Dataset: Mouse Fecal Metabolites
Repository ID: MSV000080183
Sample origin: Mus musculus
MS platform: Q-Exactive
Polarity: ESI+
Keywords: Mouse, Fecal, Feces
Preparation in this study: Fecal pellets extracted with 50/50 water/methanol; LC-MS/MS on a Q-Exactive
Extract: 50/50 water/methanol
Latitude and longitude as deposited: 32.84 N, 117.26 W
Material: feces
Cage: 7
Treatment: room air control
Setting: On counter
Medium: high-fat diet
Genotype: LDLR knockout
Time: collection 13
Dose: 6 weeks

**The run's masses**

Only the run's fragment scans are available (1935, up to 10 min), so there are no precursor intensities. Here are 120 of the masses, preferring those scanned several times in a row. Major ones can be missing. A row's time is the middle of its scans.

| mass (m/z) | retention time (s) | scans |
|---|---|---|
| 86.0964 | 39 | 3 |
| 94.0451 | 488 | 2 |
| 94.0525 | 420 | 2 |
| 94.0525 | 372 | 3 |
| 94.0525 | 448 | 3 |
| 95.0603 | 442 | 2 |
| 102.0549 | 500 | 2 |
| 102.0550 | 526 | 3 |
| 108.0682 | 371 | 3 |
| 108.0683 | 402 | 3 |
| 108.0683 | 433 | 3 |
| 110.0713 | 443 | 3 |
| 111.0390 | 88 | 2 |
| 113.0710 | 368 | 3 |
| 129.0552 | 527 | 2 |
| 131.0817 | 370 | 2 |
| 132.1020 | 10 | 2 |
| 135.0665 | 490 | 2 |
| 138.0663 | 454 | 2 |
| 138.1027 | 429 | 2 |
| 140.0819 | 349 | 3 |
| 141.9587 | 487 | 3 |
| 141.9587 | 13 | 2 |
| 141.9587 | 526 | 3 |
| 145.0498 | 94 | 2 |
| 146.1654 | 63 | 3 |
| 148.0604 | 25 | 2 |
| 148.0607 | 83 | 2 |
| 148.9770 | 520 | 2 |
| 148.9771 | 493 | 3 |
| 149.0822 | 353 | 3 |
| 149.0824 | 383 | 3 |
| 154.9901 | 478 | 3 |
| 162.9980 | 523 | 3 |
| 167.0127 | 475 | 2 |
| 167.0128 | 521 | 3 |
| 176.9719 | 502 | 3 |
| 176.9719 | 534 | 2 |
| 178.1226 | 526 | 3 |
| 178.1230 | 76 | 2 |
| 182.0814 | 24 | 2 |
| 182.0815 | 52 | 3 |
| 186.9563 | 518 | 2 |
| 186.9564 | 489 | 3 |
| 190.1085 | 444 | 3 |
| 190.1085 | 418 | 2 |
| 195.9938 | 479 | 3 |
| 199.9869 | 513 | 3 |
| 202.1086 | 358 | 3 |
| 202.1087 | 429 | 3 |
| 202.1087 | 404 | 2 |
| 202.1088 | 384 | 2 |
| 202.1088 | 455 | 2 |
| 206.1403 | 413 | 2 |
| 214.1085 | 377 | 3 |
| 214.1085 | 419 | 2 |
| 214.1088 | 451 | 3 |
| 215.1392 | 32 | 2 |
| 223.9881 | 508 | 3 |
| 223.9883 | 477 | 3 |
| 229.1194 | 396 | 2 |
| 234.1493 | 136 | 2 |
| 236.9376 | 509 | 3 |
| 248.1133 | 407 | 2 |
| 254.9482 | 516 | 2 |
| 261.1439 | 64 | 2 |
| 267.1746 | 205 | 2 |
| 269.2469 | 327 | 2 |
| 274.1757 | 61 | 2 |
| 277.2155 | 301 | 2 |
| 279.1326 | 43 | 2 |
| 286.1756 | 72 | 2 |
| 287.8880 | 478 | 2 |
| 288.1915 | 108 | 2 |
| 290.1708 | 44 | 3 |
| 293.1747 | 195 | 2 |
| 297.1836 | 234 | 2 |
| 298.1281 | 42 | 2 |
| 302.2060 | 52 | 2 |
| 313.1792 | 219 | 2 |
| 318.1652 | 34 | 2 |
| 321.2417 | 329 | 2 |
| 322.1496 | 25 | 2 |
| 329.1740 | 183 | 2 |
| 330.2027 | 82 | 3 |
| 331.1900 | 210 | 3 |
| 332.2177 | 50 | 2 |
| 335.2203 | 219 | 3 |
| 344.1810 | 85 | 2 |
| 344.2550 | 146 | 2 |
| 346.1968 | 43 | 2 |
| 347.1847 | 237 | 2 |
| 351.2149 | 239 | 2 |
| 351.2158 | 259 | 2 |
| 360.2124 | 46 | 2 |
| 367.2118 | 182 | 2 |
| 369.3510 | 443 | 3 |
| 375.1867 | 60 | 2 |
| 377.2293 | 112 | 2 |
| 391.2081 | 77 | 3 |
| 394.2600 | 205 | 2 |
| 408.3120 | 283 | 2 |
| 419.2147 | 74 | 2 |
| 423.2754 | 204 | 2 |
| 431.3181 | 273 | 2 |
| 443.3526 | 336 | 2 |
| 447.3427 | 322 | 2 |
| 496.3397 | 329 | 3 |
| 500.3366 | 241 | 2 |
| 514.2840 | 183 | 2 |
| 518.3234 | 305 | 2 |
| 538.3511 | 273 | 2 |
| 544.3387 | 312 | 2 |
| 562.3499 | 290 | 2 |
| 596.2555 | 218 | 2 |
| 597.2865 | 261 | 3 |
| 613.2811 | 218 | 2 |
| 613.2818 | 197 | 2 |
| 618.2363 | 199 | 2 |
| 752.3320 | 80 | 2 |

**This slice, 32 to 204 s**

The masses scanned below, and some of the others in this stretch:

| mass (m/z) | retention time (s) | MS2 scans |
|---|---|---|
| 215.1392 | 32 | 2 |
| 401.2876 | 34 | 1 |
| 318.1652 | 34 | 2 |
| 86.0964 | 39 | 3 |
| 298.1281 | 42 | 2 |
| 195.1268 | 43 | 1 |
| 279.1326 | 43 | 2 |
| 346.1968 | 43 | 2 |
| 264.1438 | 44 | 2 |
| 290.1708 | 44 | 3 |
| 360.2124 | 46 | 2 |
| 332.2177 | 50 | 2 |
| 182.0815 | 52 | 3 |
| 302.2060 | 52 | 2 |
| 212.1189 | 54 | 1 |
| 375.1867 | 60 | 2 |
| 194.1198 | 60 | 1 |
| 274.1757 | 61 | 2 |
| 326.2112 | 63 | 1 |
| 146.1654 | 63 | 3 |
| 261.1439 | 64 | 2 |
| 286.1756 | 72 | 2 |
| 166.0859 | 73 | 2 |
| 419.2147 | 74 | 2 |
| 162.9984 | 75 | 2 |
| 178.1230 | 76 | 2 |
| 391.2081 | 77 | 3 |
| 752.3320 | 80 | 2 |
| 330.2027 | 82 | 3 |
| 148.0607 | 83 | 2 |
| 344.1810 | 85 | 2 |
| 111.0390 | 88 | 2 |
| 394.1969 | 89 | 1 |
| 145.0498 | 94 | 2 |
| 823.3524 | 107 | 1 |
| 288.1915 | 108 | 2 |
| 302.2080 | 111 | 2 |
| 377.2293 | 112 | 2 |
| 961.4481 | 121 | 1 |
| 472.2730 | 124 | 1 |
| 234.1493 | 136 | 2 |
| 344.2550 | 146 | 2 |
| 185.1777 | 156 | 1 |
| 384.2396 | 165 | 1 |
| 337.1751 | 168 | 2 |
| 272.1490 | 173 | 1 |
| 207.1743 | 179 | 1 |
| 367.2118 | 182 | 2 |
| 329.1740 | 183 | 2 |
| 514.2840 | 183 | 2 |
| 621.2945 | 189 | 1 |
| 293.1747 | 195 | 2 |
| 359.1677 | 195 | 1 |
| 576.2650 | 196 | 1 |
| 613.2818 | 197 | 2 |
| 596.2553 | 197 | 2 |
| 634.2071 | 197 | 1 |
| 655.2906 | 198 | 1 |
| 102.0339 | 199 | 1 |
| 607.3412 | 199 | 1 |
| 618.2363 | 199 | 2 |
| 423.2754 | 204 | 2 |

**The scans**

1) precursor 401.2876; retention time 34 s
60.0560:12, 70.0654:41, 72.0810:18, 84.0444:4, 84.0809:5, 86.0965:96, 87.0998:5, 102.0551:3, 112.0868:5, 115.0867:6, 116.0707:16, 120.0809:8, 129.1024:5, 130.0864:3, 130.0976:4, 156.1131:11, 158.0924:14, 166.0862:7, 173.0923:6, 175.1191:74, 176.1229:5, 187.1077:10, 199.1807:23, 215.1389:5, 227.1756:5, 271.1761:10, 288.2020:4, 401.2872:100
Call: Likely formula C18H36N6O4 ([M+H]+, ion C18H37N6O4+). Class: Polypeptides. A better scan would help confirm this.
Ranked candidates for C18H36N6O4 [M+H]+:
- leucylleucylarginine, CC(C)CC(N)C(=O)NC(CC(C)C)C(=O)NC(CCCN=C(N)N)C(=O)O (11%)
- leucylisoleucylarginine, CCC(C)C(NC(=O)C(N)CC(C)C)C(=O)NC(CCCN=C(N)N)C(=O)O (5%)
- none of these (84%)

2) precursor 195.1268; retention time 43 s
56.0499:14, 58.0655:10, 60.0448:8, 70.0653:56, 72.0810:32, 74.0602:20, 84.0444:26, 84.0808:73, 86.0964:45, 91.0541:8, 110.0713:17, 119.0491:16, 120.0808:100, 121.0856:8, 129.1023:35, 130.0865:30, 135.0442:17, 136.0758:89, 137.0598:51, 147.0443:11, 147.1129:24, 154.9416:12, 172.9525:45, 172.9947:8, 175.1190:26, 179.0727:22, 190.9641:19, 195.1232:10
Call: Low-mass fragments fit 120.0808 C8H10N+, 86.0964 C5H12N+, 74.0602 C3H8NO+, 72.0810 C4H10N+, 58.0655 C3H8N+. Commonly read as 120.0808 (phenylalanine immonium), 86.0964 (leucine or isoleucine immonium), though other structures fit. No formula scored well. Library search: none.

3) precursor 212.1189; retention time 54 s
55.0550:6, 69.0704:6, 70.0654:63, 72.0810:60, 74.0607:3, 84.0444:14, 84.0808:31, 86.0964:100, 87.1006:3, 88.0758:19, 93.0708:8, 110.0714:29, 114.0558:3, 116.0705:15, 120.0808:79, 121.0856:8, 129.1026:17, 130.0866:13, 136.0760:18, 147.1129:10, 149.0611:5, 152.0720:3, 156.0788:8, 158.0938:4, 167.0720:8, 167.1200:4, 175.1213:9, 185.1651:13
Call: Low-mass fragments fit 120.0808 C8H10N+, 86.0964 C5H12N+, 84.0808 C5H10N+, 72.0810 C4H10N+, 70.0654 C4H8N+. Commonly read as 120.0808 (phenylalanine immonium), 86.0964 (leucine or isoleucine immonium), 84.0808 (lysine or pipecolate immonium), though other structures fit. Candidate ion formulas, none certain: C13H14N3+, score 0.30. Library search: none.

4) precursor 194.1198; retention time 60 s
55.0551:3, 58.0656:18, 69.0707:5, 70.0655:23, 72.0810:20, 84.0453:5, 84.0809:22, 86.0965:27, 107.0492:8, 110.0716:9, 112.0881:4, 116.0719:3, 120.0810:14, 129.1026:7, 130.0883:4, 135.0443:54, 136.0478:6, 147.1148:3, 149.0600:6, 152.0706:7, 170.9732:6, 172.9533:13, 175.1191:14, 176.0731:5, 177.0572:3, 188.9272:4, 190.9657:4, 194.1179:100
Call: Low-mass fragments fit 86.0965 C5H12N+, 72.0810 C4H10N+, 70.0655 C4H8N+, 69.0707 C5H9+, 58.0656 C3H8N+. Commonly read as 86.0965 (leucine or isoleucine immonium), 70.0655 (proline immonium), though other structures fit. No formula scored well. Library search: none.

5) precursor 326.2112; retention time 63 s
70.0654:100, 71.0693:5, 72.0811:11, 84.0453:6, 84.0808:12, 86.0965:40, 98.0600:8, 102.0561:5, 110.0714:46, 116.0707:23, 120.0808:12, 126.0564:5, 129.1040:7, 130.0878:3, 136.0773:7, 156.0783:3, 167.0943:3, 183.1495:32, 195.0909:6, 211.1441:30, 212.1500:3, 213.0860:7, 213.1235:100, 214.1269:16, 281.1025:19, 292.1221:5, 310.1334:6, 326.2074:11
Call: Low-mass fragments fit 120.0808 C8H10N+, 116.0707 C5H10NO2+, 86.0965 C5H12N+, 84.0808 C5H10N+, 70.0654 C4H8N+. Commonly read as 86.0965 (leucine or isoleucine immonium), 70.0654 (proline immonium), though other structures fit. Candidate ion formulas, none certain: C13H32N3O4S+, score 0.59. If right, neutral C13H31N3O4S, [M+H]+. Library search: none.

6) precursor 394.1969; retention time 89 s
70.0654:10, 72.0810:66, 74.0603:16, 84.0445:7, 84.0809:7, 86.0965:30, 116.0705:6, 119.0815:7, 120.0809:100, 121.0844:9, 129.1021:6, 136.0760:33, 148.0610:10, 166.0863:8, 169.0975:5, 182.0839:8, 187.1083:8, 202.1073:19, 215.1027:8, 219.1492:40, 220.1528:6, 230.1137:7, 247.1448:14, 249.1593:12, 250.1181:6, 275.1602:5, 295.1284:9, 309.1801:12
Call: [M+H]+ of C19H27N3O6; a weak lead is Val-Phe-Glu, CC(C)C(N)C(=O)NC(Cc1ccccc1)C(=O)NC(CCC(=O)O)C(=O)O or something close to it.

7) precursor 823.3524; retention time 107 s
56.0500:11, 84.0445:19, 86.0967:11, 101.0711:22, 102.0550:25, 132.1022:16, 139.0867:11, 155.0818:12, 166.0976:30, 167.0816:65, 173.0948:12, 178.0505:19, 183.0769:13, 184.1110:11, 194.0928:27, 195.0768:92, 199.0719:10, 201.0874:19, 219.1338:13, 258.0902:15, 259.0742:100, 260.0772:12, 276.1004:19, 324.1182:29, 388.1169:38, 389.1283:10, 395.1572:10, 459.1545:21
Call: Low-mass fragments fit 102.0550 C4H8NO2+, 101.0711 C4H9N2O+, 86.0967 C5H12N+, 84.0445 C4H6NO+, 56.0500 C3H6N+. Commonly read as 84.0445 (glutamate or glutamine fragment), though other structures fit. No formula scored well. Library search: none.

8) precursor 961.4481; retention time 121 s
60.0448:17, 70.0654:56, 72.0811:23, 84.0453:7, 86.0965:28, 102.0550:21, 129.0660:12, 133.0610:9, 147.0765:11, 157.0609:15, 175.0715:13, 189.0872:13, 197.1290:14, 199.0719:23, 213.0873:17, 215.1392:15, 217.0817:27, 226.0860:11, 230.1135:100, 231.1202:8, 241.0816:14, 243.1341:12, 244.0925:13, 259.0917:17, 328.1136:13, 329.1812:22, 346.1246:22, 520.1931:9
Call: [M+H]+ of C39H64N10O18; a weak lead is CCC(C)C(NC(=O)C(CCC(=O)O)NC(=O)C(CCC(=O)O)NC(=O)C(CO)NC(=O)C(CO)NC(=O)C(N)CO)C(=O)NC(C(=O)N1CCCC1C(=O)NC(CC(N)=O)C(=O)O)C(C)C or something close to it. Class: Carboxylic acids and derivatives.
Ranked candidates for C39H64N10O18 [M+H]+:
- CCC(C)C(NC(=O)C(CCC(=O)O)NC(=O)C(CCC(=O)O)NC(=O)C(CO)NC(=O)C(CO)NC(=O)C(N)CO)C(=O)NC(C(=O)N1CCCC1C(=O)NC(CC(N)=O)C(=O)O)C(C)C (12%)
- CC(C)CC(NC(=O)C(CCC(=O)O)NC(=O)C(CCC(=O)O)NC(=O)C(CO)NC(=O)C(CO)NC(=O)C(N)CO)C(=O)NC(C(=O)N1CCCC1C(=O)NC(CC(N)=O)C(=O)O)C(C)C (in silico) (3%)
- none of these (85%)

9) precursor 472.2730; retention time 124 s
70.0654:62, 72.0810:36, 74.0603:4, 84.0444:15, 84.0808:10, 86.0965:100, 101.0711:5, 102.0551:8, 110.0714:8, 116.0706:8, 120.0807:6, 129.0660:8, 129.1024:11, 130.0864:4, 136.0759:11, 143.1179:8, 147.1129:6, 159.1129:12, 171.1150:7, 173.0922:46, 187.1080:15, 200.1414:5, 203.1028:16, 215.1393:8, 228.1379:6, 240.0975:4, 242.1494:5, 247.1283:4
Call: Low-mass fragments fit 86.0965 C5H12N+, 84.0808 C5H10N+, 84.0444 C4H6NO+, 72.0810 C4H10N+, 70.0654 C4H8N+. Commonly read as 86.0965 (leucine or isoleucine immonium), 84.0444 (glutamate or glutamine fragment), 70.0654 (proline immonium), though other structures fit. No formula scored well. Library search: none.

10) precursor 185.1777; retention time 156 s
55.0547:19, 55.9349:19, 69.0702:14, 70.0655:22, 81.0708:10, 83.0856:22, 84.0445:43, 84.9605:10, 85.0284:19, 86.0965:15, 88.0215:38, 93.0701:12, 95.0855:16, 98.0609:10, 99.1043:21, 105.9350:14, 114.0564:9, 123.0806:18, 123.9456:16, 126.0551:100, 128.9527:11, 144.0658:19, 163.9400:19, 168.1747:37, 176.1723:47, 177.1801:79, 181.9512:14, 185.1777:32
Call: Low-mass fragments fit 168.1747 C11H22N+, 86.0965 C5H12N+, 70.0655 C4H8N+. Commonly read as 70.0655 (proline immonium), though other structures fit. No formula scored well. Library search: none.

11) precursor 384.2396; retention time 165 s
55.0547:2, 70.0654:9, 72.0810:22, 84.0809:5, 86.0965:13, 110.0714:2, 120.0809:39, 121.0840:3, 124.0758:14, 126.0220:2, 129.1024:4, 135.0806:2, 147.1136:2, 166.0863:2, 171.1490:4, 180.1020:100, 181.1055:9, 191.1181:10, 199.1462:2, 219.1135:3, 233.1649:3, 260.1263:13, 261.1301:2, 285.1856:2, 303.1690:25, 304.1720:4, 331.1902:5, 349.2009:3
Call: Low-mass fragments fit 120.0809 C8H10N+, 86.0965 C5H12N+, 84.0809 C5H10N+, 72.0810 C4H10N+, 70.0654 C4H8N+. Commonly read as 120.0809 (phenylalanine immonium), though other structures fit. No formula scored well. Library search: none.

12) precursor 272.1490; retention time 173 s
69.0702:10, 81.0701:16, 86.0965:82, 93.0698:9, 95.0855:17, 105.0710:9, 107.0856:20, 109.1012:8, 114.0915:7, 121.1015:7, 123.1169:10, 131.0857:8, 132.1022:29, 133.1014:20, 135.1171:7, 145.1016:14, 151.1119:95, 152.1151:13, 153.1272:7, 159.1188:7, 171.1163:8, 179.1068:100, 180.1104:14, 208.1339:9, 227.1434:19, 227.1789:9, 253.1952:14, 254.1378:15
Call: Precursor loses H2O to 254.1378. Likely formula C13H21NO5 ([M+H]+, ion C13H22NO5+). Class: Carboxylic acids and derivatives.

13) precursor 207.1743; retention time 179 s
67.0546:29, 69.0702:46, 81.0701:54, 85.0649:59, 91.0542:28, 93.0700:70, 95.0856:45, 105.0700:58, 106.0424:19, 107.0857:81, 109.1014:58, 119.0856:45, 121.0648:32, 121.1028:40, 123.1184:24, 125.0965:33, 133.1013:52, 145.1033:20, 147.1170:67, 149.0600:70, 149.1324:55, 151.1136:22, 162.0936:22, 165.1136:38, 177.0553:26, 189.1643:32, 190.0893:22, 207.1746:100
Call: Precursor loses H2O to 189.1643. Likely formula C14H22O ([M+H]+, ion C14H23O+).

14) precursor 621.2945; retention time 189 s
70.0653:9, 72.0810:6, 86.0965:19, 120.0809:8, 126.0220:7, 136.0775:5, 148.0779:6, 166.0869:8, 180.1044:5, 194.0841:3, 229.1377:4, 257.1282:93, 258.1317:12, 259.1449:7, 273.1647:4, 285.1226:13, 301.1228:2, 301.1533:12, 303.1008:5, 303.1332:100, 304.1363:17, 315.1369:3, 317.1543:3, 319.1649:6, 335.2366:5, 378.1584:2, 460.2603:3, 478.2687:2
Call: Likely formula C33H40N4O8 ([M+H]+, ion C33H41N4O8+). A better scan would help confirm this.

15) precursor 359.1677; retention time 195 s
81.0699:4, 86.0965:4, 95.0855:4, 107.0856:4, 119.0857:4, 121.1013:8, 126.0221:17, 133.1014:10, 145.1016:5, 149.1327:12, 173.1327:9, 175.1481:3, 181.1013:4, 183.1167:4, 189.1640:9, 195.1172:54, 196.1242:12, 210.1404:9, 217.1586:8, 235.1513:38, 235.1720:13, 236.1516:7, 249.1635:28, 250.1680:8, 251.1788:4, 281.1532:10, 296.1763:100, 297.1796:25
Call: Ion formula probably C21H27O3S+.

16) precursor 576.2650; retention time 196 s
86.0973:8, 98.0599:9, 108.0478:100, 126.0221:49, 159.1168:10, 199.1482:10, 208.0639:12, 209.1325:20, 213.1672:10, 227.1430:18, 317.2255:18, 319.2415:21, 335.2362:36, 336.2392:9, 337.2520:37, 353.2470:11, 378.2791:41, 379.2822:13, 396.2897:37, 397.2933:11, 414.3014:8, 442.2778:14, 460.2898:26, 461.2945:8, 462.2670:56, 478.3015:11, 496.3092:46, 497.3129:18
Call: Precursor loses SO3 to 496.3092. Ion formula probably C27H46NO8S2+. Class: Steroids and steroid derivatives.

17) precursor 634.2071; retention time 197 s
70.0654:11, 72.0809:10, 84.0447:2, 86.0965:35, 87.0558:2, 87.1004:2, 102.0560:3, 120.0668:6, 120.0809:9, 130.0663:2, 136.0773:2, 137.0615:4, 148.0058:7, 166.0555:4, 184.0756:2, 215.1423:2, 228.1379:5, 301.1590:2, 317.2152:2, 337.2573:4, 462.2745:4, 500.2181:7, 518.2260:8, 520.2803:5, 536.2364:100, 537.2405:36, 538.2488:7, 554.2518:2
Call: Low-mass fragments fit 120.0809 C8H10N+, 86.0965 C5H12N+, 72.0809 C4H10N+, 70.0654 C4H8N+. No formula scored well. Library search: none.

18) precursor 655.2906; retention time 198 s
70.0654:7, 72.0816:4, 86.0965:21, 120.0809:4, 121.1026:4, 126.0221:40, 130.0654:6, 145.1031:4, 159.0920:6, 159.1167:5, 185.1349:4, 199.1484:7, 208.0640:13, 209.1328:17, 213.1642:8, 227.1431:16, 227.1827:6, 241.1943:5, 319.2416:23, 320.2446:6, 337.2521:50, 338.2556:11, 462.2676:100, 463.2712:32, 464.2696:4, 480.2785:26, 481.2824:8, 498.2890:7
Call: Likely formula C28H47NO11S2 ([M+NH4]+, ion C28H51N2O11S2+). Class: Steroids and steroid derivatives.

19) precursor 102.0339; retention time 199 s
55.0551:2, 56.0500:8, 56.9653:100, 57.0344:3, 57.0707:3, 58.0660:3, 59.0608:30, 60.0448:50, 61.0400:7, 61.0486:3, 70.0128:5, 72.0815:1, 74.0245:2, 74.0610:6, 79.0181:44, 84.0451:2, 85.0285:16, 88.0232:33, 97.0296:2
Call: No formula scored well. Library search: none.

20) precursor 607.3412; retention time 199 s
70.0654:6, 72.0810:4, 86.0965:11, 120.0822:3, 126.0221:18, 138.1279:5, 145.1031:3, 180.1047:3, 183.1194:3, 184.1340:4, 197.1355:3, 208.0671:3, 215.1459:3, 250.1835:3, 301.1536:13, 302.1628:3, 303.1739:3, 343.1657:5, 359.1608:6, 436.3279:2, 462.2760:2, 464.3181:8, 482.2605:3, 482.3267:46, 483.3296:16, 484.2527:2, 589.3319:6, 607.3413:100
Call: Precursor loses H2O to 589.3319. Low-mass fragments fit 138.1279 C9H16N+, 86.0965 C5H12N+, 72.0810 C4H10N+, 70.0654 C4H8N+. Commonly read as 86.0965 (leucine or isoleucine immonium), though other structures fit. Candidate ion formulas, none certain: C32H51N2O7S+, score 0.21. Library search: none.

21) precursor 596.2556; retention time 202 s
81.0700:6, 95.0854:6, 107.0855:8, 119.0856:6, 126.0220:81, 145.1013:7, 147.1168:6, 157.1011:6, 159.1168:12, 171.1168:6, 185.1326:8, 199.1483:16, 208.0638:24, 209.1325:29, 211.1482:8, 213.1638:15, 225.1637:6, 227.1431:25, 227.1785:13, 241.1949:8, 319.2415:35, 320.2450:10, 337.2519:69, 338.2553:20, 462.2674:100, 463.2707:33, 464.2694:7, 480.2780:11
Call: [M+H]+ of C26H45NO10S2; a weak lead is 3-Sulfocholyltaurine, CC(CCC(=O)NCCS(=O)(=O)O)C1CCC2C3C(O)CC4CC(OS(=O)(=O)O)CCC4(C)C3CC(O)C12C or something close to it. Class: Steroids and steroid derivatives.
Ranked candidates for C26H45NO10S2 [M+H]+:
- 3-Sulfocholyltaurine, CC(CCC(=O)NCCS(=O)(=O)O)C1CCC2C3C(O)CC4CC(OS(=O)(=O)O)CCC4(C)C3CC(O)C12C (40%)
- CC(CCC(=O)NCCS(=O)(=O)O)C1CCC2C3C(OS(=O)(=O)O)CC4CC(O)CCC4(C)C3CC(O)C12C (13%)
- CC(CCC(=O)NCCS(=O)(=O)O)C1CCC2C3C(OS(=O)(=O)O)C(O)C4CC(O)CCC4(C)C3CCC12C (6%)
- none of these (41%)

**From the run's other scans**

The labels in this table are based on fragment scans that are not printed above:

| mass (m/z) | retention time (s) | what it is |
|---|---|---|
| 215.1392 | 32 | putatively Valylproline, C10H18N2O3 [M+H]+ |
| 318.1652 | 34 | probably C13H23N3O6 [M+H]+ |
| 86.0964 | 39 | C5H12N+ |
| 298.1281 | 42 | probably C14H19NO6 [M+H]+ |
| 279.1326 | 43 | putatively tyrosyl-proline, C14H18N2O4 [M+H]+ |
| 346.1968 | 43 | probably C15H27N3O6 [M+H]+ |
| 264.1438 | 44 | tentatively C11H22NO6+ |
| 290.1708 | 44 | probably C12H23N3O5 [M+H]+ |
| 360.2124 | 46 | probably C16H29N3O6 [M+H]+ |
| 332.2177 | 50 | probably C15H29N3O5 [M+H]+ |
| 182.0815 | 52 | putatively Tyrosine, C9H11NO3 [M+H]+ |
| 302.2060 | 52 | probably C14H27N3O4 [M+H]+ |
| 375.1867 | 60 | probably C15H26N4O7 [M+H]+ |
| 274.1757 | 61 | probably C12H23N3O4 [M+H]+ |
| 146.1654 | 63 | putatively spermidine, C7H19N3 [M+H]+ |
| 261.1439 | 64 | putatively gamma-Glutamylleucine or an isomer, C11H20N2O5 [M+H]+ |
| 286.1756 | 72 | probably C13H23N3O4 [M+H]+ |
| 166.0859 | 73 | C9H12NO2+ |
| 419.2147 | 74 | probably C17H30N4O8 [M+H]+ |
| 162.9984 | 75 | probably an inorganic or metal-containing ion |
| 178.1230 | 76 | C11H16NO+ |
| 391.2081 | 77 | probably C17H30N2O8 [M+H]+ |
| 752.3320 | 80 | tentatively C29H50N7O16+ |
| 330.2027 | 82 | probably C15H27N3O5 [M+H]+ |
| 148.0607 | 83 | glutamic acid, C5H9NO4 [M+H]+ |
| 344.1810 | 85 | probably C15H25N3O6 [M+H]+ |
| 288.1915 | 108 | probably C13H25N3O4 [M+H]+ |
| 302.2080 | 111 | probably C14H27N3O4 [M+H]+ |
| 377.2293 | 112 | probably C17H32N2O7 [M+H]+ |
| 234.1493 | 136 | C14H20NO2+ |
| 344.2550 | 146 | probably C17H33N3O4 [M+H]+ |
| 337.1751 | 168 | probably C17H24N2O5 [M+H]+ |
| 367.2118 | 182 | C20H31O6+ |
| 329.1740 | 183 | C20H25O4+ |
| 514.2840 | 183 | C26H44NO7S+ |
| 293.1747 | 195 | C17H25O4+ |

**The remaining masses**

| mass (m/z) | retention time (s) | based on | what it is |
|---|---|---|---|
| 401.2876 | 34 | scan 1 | probably C18H36N6O4 [M+H]+ |
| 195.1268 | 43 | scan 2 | unknown |
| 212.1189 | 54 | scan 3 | unknown |
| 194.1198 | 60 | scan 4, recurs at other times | unknown (perhaps background, or a peak's tail) |
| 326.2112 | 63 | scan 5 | unknown |
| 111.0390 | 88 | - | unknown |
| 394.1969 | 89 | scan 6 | tentatively Val-Phe-Glu or an isomer, C19H27N3O6 [M+H]+ |
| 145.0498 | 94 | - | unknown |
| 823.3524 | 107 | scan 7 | unknown |
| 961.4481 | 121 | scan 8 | tentatively CCC(C)C(NC(=O)C(CCC(=O)O)NC(=O)C(CCC(=O)O)NC(=O)C(CO)NC(=O)C(CO)NC(=O)C(N)CO)C(=O)NC(C(=O)N1CCCC1C(=O)NC(CC(N)=O)C(=O)O)C(C)C or an isomer, C39H64N10O18 [M+H]+ |
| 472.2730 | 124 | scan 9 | unknown |
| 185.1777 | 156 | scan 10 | unknown |
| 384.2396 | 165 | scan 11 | unknown |
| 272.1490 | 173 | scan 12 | probably C13H21NO5 [M+H]+ |
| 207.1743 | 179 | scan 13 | probably C14H22O [M+H]+ |
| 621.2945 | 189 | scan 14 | probably C33H40N4O8 [M+H]+ |
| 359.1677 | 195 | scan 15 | tentatively C21H27O3S+ |
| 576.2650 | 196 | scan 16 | tentatively C27H46NO8S2+ |
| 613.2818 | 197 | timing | probably [M+NH4]+ of the molecule that gives 596.2553 (tentatively 3-Sulfocholyltaurine or an isomer) |
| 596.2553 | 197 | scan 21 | tentatively 3-Sulfocholyltaurine or an isomer, C26H45NO10S2 [M+H]+ |
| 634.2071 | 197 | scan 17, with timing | probably [M+K]+ of the molecule that gives 596.2553 (tentatively 3-Sulfocholyltaurine or an isomer) |
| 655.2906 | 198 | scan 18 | probably C28H47NO11S2 [M+NH4]+ |
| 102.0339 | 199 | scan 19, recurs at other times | unknown (perhaps background, or a peak's tail) |
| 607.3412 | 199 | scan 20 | unknown |
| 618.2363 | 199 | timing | probably [M+Na]+ of the molecule that gives 596.2553 (tentatively 3-Sulfocholyltaurine or an isomer) |
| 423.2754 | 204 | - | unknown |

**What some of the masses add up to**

- At 197 s, 4 masses probably come from one molecule, tentatively 3-Sulfocholyltaurine or an isomer (C26H45NO10S2): 596.2553 [M+H]+, 618.2363 [M+Na]+, 613.2818 [M+NH4]+ and 634.2071 [M+K]+.